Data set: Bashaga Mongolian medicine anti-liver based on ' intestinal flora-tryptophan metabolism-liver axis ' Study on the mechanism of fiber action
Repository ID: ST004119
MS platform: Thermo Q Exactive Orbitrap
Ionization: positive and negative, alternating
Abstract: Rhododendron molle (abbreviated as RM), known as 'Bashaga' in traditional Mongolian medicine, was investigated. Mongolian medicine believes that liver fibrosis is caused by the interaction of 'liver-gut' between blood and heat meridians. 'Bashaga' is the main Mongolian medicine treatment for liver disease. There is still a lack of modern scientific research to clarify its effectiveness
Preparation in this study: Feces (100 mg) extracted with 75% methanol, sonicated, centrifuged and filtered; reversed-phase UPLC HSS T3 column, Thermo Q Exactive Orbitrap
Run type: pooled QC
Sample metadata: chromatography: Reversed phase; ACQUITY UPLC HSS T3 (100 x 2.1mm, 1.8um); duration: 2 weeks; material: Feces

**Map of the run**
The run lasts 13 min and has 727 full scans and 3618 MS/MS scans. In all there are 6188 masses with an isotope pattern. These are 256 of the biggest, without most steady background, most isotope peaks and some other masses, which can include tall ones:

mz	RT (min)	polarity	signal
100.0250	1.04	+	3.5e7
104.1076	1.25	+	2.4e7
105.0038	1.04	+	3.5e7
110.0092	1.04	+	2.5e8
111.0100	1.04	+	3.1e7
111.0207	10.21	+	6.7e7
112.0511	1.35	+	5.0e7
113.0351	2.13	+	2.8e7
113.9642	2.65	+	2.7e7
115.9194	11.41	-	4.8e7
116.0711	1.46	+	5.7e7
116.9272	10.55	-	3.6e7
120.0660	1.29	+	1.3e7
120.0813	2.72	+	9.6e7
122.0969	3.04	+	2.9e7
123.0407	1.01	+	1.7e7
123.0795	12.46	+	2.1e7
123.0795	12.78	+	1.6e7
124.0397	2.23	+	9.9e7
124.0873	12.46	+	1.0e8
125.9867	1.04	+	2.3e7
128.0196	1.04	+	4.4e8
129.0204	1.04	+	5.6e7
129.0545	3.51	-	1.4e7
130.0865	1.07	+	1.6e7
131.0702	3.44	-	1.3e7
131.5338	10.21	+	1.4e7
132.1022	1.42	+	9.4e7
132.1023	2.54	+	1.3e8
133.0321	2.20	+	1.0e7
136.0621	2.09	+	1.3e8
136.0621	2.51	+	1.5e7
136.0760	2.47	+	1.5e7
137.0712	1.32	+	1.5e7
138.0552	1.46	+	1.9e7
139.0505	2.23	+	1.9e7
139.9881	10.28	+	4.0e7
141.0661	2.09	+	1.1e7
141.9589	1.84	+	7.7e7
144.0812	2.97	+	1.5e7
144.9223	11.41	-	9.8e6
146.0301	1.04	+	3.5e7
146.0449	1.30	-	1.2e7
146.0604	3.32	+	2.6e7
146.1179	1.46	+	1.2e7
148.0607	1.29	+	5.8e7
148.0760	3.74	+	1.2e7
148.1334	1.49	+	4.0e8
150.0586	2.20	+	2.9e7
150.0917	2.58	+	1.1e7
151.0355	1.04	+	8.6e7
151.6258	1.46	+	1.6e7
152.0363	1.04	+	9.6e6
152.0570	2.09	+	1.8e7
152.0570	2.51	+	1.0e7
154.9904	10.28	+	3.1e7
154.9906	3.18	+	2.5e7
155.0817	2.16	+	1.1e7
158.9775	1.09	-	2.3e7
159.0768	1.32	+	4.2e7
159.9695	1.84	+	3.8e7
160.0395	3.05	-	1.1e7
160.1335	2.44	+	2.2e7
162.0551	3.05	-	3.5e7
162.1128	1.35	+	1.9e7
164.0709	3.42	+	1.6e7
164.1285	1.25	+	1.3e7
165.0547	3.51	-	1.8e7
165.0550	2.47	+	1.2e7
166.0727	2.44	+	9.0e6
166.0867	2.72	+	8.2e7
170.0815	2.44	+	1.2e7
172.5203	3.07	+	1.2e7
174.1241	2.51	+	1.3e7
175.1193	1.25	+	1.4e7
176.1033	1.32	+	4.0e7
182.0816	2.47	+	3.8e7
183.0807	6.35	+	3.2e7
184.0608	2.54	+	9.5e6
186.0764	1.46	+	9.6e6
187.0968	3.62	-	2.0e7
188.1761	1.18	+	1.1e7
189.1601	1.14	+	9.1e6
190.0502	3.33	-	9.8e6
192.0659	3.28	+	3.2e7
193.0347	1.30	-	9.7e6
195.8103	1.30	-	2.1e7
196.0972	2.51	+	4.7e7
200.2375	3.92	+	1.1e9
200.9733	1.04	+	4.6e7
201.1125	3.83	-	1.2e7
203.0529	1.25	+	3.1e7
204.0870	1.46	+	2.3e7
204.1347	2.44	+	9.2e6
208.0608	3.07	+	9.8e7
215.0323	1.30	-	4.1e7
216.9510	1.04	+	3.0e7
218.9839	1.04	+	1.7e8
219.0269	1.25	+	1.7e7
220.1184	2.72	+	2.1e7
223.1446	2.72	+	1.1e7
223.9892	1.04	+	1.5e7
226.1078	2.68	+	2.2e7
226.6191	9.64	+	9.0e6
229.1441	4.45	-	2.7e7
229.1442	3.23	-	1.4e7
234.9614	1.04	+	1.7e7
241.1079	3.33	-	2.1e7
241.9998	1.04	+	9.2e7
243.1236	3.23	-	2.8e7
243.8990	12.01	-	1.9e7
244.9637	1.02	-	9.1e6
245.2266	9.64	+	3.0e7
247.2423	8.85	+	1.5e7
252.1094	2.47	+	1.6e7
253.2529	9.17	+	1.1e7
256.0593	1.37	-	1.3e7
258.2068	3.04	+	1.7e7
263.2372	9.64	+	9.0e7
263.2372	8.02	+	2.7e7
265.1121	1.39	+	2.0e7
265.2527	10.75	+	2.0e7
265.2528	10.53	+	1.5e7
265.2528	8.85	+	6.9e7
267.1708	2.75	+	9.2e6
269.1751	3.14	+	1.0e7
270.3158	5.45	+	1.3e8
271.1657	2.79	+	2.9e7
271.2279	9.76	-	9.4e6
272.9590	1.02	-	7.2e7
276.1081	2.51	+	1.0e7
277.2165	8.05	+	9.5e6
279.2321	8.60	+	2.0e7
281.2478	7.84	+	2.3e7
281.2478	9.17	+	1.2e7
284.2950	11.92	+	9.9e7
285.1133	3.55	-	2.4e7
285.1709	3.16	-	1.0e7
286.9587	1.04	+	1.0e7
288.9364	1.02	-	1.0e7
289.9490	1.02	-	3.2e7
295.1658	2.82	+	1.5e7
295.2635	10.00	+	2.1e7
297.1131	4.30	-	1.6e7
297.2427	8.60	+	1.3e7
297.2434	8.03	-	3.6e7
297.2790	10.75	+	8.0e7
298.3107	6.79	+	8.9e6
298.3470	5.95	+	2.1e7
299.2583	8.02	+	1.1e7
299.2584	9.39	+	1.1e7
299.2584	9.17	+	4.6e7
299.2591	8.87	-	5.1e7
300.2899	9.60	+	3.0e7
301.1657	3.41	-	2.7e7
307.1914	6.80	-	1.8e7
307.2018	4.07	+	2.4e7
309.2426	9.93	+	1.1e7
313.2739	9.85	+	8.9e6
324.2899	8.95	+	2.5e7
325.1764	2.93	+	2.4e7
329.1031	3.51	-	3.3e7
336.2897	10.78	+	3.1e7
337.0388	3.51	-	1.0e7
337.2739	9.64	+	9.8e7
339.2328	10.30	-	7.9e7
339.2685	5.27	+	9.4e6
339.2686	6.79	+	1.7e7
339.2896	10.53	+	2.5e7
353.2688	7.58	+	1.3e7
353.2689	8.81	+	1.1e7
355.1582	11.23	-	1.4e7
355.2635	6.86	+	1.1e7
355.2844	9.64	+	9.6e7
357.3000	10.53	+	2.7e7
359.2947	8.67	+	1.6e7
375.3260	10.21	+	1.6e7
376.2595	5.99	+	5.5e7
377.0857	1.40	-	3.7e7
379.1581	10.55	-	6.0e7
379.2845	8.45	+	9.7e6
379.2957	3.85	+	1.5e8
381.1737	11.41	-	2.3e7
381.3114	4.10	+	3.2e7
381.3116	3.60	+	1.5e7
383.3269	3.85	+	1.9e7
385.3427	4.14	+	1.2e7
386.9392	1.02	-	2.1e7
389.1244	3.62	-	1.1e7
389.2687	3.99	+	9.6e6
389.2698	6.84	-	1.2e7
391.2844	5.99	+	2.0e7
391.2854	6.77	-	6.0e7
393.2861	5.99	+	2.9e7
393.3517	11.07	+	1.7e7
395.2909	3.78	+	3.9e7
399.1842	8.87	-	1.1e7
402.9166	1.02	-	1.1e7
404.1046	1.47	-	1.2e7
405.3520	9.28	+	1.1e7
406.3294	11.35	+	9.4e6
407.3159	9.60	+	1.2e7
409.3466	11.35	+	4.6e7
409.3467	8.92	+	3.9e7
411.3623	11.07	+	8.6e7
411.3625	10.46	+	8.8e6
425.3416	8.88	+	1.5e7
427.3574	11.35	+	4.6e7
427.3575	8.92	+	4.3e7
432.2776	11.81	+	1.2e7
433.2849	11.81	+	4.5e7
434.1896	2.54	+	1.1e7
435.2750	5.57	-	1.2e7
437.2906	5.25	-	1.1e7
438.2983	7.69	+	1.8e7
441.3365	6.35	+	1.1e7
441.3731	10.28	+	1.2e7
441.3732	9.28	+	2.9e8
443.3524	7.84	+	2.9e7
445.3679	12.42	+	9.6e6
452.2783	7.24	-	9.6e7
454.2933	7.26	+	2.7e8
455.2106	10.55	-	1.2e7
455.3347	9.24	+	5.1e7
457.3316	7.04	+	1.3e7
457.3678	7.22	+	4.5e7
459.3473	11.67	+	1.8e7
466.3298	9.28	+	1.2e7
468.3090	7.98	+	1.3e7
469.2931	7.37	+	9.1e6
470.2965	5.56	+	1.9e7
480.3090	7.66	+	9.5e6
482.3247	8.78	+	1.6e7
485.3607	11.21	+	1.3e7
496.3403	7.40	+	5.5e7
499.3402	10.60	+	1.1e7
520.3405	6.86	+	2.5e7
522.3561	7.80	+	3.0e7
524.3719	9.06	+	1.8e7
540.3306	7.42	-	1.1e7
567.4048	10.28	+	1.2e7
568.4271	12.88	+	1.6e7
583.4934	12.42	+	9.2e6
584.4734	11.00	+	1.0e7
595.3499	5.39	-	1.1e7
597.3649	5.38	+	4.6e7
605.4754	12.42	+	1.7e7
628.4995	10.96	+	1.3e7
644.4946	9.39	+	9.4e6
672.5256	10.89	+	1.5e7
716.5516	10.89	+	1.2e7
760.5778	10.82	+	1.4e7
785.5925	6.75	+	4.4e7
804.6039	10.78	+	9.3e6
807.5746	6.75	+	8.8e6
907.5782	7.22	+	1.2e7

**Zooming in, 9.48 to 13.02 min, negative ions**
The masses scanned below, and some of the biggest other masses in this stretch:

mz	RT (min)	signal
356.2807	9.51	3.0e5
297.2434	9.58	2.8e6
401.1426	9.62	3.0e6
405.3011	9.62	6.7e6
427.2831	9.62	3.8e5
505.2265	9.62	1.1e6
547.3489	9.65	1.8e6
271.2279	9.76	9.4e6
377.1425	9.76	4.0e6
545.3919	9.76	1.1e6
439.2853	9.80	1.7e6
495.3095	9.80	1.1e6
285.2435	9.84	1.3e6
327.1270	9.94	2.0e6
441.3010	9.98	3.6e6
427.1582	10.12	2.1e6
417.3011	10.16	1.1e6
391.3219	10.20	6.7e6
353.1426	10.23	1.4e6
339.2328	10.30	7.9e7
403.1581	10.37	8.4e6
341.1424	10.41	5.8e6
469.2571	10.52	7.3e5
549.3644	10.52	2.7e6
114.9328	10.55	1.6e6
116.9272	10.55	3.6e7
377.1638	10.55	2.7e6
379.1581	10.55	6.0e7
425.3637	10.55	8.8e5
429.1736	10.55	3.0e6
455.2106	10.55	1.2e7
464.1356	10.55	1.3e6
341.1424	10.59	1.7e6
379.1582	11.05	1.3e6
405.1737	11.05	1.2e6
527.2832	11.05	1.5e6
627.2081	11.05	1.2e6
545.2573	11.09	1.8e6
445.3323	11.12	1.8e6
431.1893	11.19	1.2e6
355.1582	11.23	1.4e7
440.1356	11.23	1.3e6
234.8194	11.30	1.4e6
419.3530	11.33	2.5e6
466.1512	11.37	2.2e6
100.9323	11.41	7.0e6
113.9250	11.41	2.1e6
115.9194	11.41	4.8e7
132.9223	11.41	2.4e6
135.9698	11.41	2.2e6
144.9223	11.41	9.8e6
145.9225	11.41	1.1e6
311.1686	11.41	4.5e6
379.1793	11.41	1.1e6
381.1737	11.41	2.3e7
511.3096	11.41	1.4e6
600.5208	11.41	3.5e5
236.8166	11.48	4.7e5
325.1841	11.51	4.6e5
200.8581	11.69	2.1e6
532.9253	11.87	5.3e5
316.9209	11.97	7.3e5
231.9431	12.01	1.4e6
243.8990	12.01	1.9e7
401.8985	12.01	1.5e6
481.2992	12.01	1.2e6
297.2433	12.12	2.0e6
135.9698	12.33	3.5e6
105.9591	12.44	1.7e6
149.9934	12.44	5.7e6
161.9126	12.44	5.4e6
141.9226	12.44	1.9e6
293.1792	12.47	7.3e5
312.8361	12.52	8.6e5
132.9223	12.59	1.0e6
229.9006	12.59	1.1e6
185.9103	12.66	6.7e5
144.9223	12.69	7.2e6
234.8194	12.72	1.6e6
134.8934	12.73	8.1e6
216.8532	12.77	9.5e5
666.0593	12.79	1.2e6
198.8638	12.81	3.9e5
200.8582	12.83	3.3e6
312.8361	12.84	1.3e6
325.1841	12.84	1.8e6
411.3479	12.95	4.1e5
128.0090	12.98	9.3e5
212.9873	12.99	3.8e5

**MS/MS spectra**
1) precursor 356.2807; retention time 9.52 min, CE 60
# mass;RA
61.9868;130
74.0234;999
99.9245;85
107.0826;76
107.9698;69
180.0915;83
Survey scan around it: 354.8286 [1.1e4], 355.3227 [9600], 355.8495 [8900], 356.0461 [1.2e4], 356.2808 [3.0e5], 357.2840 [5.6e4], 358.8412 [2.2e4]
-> Best ion formula, uncertain: C20H38NO4-.

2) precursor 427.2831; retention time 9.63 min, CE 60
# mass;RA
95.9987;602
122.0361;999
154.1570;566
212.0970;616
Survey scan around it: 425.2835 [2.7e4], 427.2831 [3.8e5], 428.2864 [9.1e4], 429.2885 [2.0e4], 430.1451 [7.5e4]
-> Best ion formula, uncertain: C25H40NaO4-. This ion alone may not settle the call.

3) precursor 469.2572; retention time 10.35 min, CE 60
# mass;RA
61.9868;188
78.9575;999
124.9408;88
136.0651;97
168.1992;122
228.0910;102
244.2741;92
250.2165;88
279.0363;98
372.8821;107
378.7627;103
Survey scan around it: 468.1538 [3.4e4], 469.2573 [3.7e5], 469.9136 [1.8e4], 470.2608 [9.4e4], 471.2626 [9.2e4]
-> Best ion formula, uncertain: C21H42O9P-. Some main peaks are unassigned, so the spectrum may be mixed.

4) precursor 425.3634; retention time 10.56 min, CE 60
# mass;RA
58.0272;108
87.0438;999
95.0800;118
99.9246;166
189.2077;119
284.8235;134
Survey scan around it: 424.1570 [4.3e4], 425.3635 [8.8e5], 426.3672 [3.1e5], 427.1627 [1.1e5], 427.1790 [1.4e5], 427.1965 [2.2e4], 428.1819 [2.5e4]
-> Best ion formula, uncertain: C26H49O4-. This scan alone may not settle the call.

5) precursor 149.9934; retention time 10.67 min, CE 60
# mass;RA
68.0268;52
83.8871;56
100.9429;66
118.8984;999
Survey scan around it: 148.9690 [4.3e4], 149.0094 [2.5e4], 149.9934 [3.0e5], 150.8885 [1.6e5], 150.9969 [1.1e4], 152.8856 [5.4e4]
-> Likely inorganic or metal-containing ion.

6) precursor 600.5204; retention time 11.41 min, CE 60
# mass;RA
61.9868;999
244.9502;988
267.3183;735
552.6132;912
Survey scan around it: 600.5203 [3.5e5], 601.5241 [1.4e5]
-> Likely inorganic or metal-containing ion.

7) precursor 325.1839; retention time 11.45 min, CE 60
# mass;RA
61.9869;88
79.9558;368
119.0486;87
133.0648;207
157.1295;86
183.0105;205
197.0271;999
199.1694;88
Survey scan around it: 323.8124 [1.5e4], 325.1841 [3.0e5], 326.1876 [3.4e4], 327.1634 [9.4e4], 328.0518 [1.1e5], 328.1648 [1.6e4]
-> Best ion formula, uncertain: C18H29O3S-. This scan alone may not settle the call.

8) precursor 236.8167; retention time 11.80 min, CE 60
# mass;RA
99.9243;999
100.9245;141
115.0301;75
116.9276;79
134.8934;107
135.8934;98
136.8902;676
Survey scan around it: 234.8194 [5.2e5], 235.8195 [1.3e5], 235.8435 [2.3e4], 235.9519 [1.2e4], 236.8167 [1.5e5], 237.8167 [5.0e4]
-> Likely inorganic or metal-containing ion.

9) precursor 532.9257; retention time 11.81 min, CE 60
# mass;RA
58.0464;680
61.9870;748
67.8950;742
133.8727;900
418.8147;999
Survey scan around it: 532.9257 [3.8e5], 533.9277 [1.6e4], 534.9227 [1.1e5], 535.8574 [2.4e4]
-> Likely inorganic or metal-containing ion.

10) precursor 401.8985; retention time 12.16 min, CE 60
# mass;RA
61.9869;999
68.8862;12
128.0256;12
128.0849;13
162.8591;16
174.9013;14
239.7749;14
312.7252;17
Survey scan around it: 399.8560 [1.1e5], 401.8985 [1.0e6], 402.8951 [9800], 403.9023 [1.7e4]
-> Likely inorganic or metal-containing ion.

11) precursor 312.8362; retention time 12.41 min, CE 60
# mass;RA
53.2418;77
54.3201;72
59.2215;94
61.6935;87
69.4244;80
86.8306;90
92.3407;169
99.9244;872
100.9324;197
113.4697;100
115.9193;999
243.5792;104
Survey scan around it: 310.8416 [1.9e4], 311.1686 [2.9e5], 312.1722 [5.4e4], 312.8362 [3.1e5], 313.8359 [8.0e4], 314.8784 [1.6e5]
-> Likely inorganic or metal-containing ion.

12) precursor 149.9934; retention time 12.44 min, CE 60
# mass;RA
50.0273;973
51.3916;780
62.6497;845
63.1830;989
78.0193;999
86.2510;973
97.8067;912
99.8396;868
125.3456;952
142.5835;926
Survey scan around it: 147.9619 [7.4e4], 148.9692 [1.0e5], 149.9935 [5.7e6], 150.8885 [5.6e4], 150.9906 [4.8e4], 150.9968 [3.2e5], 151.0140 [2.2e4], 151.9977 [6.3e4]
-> Likely inorganic or metal-containing ion. This scan alone may not settle the call.

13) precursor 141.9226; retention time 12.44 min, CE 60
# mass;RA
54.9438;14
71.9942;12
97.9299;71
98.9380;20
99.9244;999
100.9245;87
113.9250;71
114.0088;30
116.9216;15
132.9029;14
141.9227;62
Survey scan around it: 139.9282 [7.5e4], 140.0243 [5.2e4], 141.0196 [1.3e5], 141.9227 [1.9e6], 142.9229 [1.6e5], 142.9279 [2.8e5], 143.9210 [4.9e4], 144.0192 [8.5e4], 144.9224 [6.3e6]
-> Likely inorganic or metal-containing ion.

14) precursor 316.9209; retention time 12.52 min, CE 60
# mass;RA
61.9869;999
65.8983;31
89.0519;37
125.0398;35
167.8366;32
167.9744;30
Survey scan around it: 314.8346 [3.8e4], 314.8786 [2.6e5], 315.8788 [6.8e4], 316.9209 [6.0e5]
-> Likely inorganic or metal-containing ion.

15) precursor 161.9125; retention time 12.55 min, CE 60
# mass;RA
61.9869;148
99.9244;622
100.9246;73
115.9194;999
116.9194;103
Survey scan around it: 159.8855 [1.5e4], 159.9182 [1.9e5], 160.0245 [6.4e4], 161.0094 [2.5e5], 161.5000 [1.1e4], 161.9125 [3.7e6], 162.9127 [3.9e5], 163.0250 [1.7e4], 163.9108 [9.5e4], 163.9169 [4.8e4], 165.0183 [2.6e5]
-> Likely inorganic or metal-containing ion.

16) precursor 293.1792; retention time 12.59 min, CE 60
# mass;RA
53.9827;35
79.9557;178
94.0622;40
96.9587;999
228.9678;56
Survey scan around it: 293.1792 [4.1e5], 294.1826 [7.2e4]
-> Likely formula C14H30O4S ([M-H]-, ion C14H29O4S-).

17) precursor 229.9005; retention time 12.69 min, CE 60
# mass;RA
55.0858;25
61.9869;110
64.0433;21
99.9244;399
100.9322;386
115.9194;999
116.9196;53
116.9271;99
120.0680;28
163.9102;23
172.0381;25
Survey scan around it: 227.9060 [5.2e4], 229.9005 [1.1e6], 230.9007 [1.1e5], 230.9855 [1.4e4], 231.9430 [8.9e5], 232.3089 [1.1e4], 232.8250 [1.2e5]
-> Likely inorganic or metal-containing ion.

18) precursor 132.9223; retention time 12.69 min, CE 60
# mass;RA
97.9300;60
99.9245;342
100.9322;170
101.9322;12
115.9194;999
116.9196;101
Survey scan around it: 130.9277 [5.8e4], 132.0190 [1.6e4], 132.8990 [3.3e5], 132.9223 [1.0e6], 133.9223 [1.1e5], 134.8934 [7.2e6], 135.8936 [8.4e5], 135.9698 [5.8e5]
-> Likely inorganic or metal-containing ion.

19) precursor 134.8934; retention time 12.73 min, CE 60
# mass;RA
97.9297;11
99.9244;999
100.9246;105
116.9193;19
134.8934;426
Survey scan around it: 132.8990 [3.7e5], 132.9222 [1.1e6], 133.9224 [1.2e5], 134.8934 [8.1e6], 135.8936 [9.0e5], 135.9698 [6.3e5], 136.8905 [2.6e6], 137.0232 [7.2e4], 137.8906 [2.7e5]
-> Likely inorganic or metal-containing ion.

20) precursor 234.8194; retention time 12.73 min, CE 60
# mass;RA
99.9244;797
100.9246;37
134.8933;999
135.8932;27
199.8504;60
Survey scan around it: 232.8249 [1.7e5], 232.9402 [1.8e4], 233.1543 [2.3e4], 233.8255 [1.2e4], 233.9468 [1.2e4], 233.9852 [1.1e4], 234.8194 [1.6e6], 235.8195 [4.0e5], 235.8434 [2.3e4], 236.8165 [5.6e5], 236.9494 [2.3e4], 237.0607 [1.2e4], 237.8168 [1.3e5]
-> Likely inorganic or metal-containing ion.

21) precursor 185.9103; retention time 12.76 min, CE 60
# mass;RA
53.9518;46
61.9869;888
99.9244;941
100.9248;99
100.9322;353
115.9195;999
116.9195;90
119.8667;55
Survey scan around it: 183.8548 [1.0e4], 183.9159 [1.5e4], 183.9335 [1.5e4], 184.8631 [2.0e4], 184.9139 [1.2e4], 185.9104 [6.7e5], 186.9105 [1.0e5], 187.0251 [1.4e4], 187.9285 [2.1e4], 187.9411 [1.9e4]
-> Likely inorganic or metal-containing ion.

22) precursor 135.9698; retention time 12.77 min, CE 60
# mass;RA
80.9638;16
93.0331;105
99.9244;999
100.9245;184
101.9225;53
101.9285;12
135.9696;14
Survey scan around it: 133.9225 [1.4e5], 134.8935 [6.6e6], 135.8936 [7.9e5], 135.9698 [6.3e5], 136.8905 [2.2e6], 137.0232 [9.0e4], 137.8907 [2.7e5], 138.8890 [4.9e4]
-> Likely inorganic or metal-containing ion. The spectrum may be mixed.

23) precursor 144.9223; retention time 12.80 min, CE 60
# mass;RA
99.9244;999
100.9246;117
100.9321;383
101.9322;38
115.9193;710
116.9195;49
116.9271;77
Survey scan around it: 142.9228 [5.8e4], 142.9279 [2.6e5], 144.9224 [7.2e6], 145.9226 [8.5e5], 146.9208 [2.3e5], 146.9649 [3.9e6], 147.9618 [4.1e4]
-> Likely inorganic or metal-containing ion.

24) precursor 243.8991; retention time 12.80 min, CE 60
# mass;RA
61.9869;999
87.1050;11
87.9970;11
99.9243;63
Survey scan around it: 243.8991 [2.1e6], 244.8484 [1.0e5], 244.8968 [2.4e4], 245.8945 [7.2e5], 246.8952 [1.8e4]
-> Likely inorganic or metal-containing ion.

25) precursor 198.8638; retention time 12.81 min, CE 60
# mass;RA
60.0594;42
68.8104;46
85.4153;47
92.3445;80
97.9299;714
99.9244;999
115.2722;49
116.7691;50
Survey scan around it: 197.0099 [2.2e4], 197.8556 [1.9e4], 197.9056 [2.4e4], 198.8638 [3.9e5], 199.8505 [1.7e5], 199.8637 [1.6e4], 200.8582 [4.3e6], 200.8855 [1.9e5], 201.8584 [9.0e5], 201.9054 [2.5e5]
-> Likely inorganic or metal-containing ion. This scan alone may not settle the call.

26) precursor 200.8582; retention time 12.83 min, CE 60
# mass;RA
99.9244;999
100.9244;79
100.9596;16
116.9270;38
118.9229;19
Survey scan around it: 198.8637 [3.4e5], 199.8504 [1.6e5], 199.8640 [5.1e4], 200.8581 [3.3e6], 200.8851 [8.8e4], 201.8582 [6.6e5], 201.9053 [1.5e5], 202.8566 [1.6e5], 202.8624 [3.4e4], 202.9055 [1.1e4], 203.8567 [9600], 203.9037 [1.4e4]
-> Likely inorganic or metal-containing ion.

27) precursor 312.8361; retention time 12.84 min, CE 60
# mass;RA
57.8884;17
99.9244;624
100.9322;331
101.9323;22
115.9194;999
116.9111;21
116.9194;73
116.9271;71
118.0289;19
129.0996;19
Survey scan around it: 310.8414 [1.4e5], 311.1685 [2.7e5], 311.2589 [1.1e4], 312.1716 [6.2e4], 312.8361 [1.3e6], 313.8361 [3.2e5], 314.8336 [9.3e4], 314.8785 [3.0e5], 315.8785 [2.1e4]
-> Likely inorganic or metal-containing ion.

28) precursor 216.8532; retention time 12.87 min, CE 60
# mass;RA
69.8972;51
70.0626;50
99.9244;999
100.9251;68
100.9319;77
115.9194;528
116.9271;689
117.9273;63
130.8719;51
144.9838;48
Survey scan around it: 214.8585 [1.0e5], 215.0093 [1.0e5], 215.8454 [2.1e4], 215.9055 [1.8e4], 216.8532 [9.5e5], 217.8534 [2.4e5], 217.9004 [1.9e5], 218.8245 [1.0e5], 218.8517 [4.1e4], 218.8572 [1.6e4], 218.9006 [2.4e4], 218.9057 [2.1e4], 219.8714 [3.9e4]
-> Likely inorganic or metal-containing ion.

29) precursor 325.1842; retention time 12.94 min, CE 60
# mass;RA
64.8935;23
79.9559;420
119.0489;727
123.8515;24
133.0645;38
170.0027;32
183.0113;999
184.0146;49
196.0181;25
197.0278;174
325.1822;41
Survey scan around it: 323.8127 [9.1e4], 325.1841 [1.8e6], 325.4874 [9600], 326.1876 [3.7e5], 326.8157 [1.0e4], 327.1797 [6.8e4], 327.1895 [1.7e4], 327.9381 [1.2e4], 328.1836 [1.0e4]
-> Composition C18H29O3S-; not identified further. This scan alone may not settle the call.

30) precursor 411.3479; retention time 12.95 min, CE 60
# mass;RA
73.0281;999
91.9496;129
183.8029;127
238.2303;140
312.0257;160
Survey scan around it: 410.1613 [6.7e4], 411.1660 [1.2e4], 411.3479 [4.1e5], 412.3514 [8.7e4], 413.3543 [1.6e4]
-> Composition C25H47O4-; not identified further.

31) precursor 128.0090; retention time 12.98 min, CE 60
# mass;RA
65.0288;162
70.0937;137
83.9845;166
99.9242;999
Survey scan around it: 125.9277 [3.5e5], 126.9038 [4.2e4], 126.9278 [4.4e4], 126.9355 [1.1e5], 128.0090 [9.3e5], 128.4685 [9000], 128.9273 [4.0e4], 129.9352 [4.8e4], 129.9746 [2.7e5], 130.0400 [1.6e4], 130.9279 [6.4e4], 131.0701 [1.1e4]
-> Likely inorganic or metal-containing ion.

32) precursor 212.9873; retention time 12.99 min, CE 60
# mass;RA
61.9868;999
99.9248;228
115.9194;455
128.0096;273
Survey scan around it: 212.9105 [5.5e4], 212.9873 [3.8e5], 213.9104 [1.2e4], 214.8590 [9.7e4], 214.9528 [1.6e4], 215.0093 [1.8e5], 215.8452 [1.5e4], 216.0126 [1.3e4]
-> Likely inorganic or metal-containing ion.

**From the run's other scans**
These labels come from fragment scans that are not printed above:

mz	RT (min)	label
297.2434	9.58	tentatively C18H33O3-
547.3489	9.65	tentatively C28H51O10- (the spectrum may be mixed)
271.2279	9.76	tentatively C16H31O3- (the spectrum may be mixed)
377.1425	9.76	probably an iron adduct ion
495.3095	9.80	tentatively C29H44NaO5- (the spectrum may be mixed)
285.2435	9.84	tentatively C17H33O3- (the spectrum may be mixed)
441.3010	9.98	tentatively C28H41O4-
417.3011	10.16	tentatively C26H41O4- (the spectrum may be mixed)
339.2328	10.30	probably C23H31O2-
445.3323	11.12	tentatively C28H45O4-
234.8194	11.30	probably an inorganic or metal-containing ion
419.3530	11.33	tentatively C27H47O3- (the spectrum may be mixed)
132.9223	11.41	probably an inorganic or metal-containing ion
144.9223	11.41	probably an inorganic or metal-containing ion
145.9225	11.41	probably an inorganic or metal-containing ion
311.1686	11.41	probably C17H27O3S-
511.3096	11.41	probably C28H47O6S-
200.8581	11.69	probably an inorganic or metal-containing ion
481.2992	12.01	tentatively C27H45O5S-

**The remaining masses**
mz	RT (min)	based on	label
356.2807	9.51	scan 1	tentatively C20H38NO4-
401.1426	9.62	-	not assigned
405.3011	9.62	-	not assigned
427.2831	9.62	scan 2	tentatively C25H40NaO4-
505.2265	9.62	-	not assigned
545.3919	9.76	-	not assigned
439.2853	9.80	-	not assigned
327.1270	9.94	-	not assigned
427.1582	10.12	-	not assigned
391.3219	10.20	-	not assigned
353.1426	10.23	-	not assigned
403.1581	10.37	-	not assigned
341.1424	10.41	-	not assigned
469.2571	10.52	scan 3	tentatively C21H42O9P- (the spectrum may be mixed)
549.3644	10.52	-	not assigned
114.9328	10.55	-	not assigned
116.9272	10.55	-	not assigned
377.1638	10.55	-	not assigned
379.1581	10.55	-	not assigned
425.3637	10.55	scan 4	tentatively C26H49O4-
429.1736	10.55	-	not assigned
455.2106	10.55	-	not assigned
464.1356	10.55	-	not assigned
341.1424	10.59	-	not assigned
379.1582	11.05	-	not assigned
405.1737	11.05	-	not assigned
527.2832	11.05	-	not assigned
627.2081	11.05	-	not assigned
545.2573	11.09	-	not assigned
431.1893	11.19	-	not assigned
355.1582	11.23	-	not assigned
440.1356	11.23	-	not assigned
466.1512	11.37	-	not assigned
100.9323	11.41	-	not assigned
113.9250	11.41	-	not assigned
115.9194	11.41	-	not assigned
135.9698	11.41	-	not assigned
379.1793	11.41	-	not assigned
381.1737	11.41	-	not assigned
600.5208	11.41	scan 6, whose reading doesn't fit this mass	not assigned
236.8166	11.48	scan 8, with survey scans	probably an isotope peak of 234.8194
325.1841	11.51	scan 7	tentatively C18H29O3S-
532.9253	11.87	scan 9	probably an inorganic or metal-containing ion
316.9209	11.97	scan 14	probably an inorganic or metal-containing ion
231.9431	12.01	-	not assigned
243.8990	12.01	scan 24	probably an inorganic or metal-containing ion
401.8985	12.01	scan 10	probably an inorganic or metal-containing ion
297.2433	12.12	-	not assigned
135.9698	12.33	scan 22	probably an inorganic or metal-containing ion
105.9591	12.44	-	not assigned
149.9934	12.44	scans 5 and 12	probably an inorganic or metal-containing ion
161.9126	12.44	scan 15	probably an inorganic or metal-containing ion
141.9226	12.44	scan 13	probably an inorganic or metal-containing ion
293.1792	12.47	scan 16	probably C14H30O4S [M-H]-
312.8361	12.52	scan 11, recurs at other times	probably an inorganic or metal-containing ion (perhaps background, or a peak's tail)
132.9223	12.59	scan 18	probably an inorganic or metal-containing ion
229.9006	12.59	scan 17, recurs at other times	probably an inorganic or metal-containing ion (perhaps background, or a peak's tail)
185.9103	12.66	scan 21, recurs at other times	probably an inorganic or metal-containing ion (perhaps background, or a peak's tail)
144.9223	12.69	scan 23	probably an inorganic or metal-containing ion
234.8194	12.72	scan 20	probably an inorganic or metal-containing ion
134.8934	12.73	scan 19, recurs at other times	probably an inorganic or metal-containing ion (perhaps background, or a peak's tail)
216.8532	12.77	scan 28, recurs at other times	probably an inorganic or metal-containing ion (perhaps background, or a peak's tail)
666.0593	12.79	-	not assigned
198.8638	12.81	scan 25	probably an inorganic or metal-containing ion
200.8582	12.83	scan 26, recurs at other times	probably an inorganic or metal-containing ion (perhaps background, or a peak's tail)
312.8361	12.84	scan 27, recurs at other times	probably an inorganic or metal-containing ion (perhaps background, or a peak's tail)
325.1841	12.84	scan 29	probably C18H29O3S-
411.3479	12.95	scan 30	probably C25H47O4-
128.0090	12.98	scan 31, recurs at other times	probably an inorganic or metal-containing ion (perhaps background, or a peak's tail)
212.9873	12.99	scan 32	probably an inorganic or metal-containing ion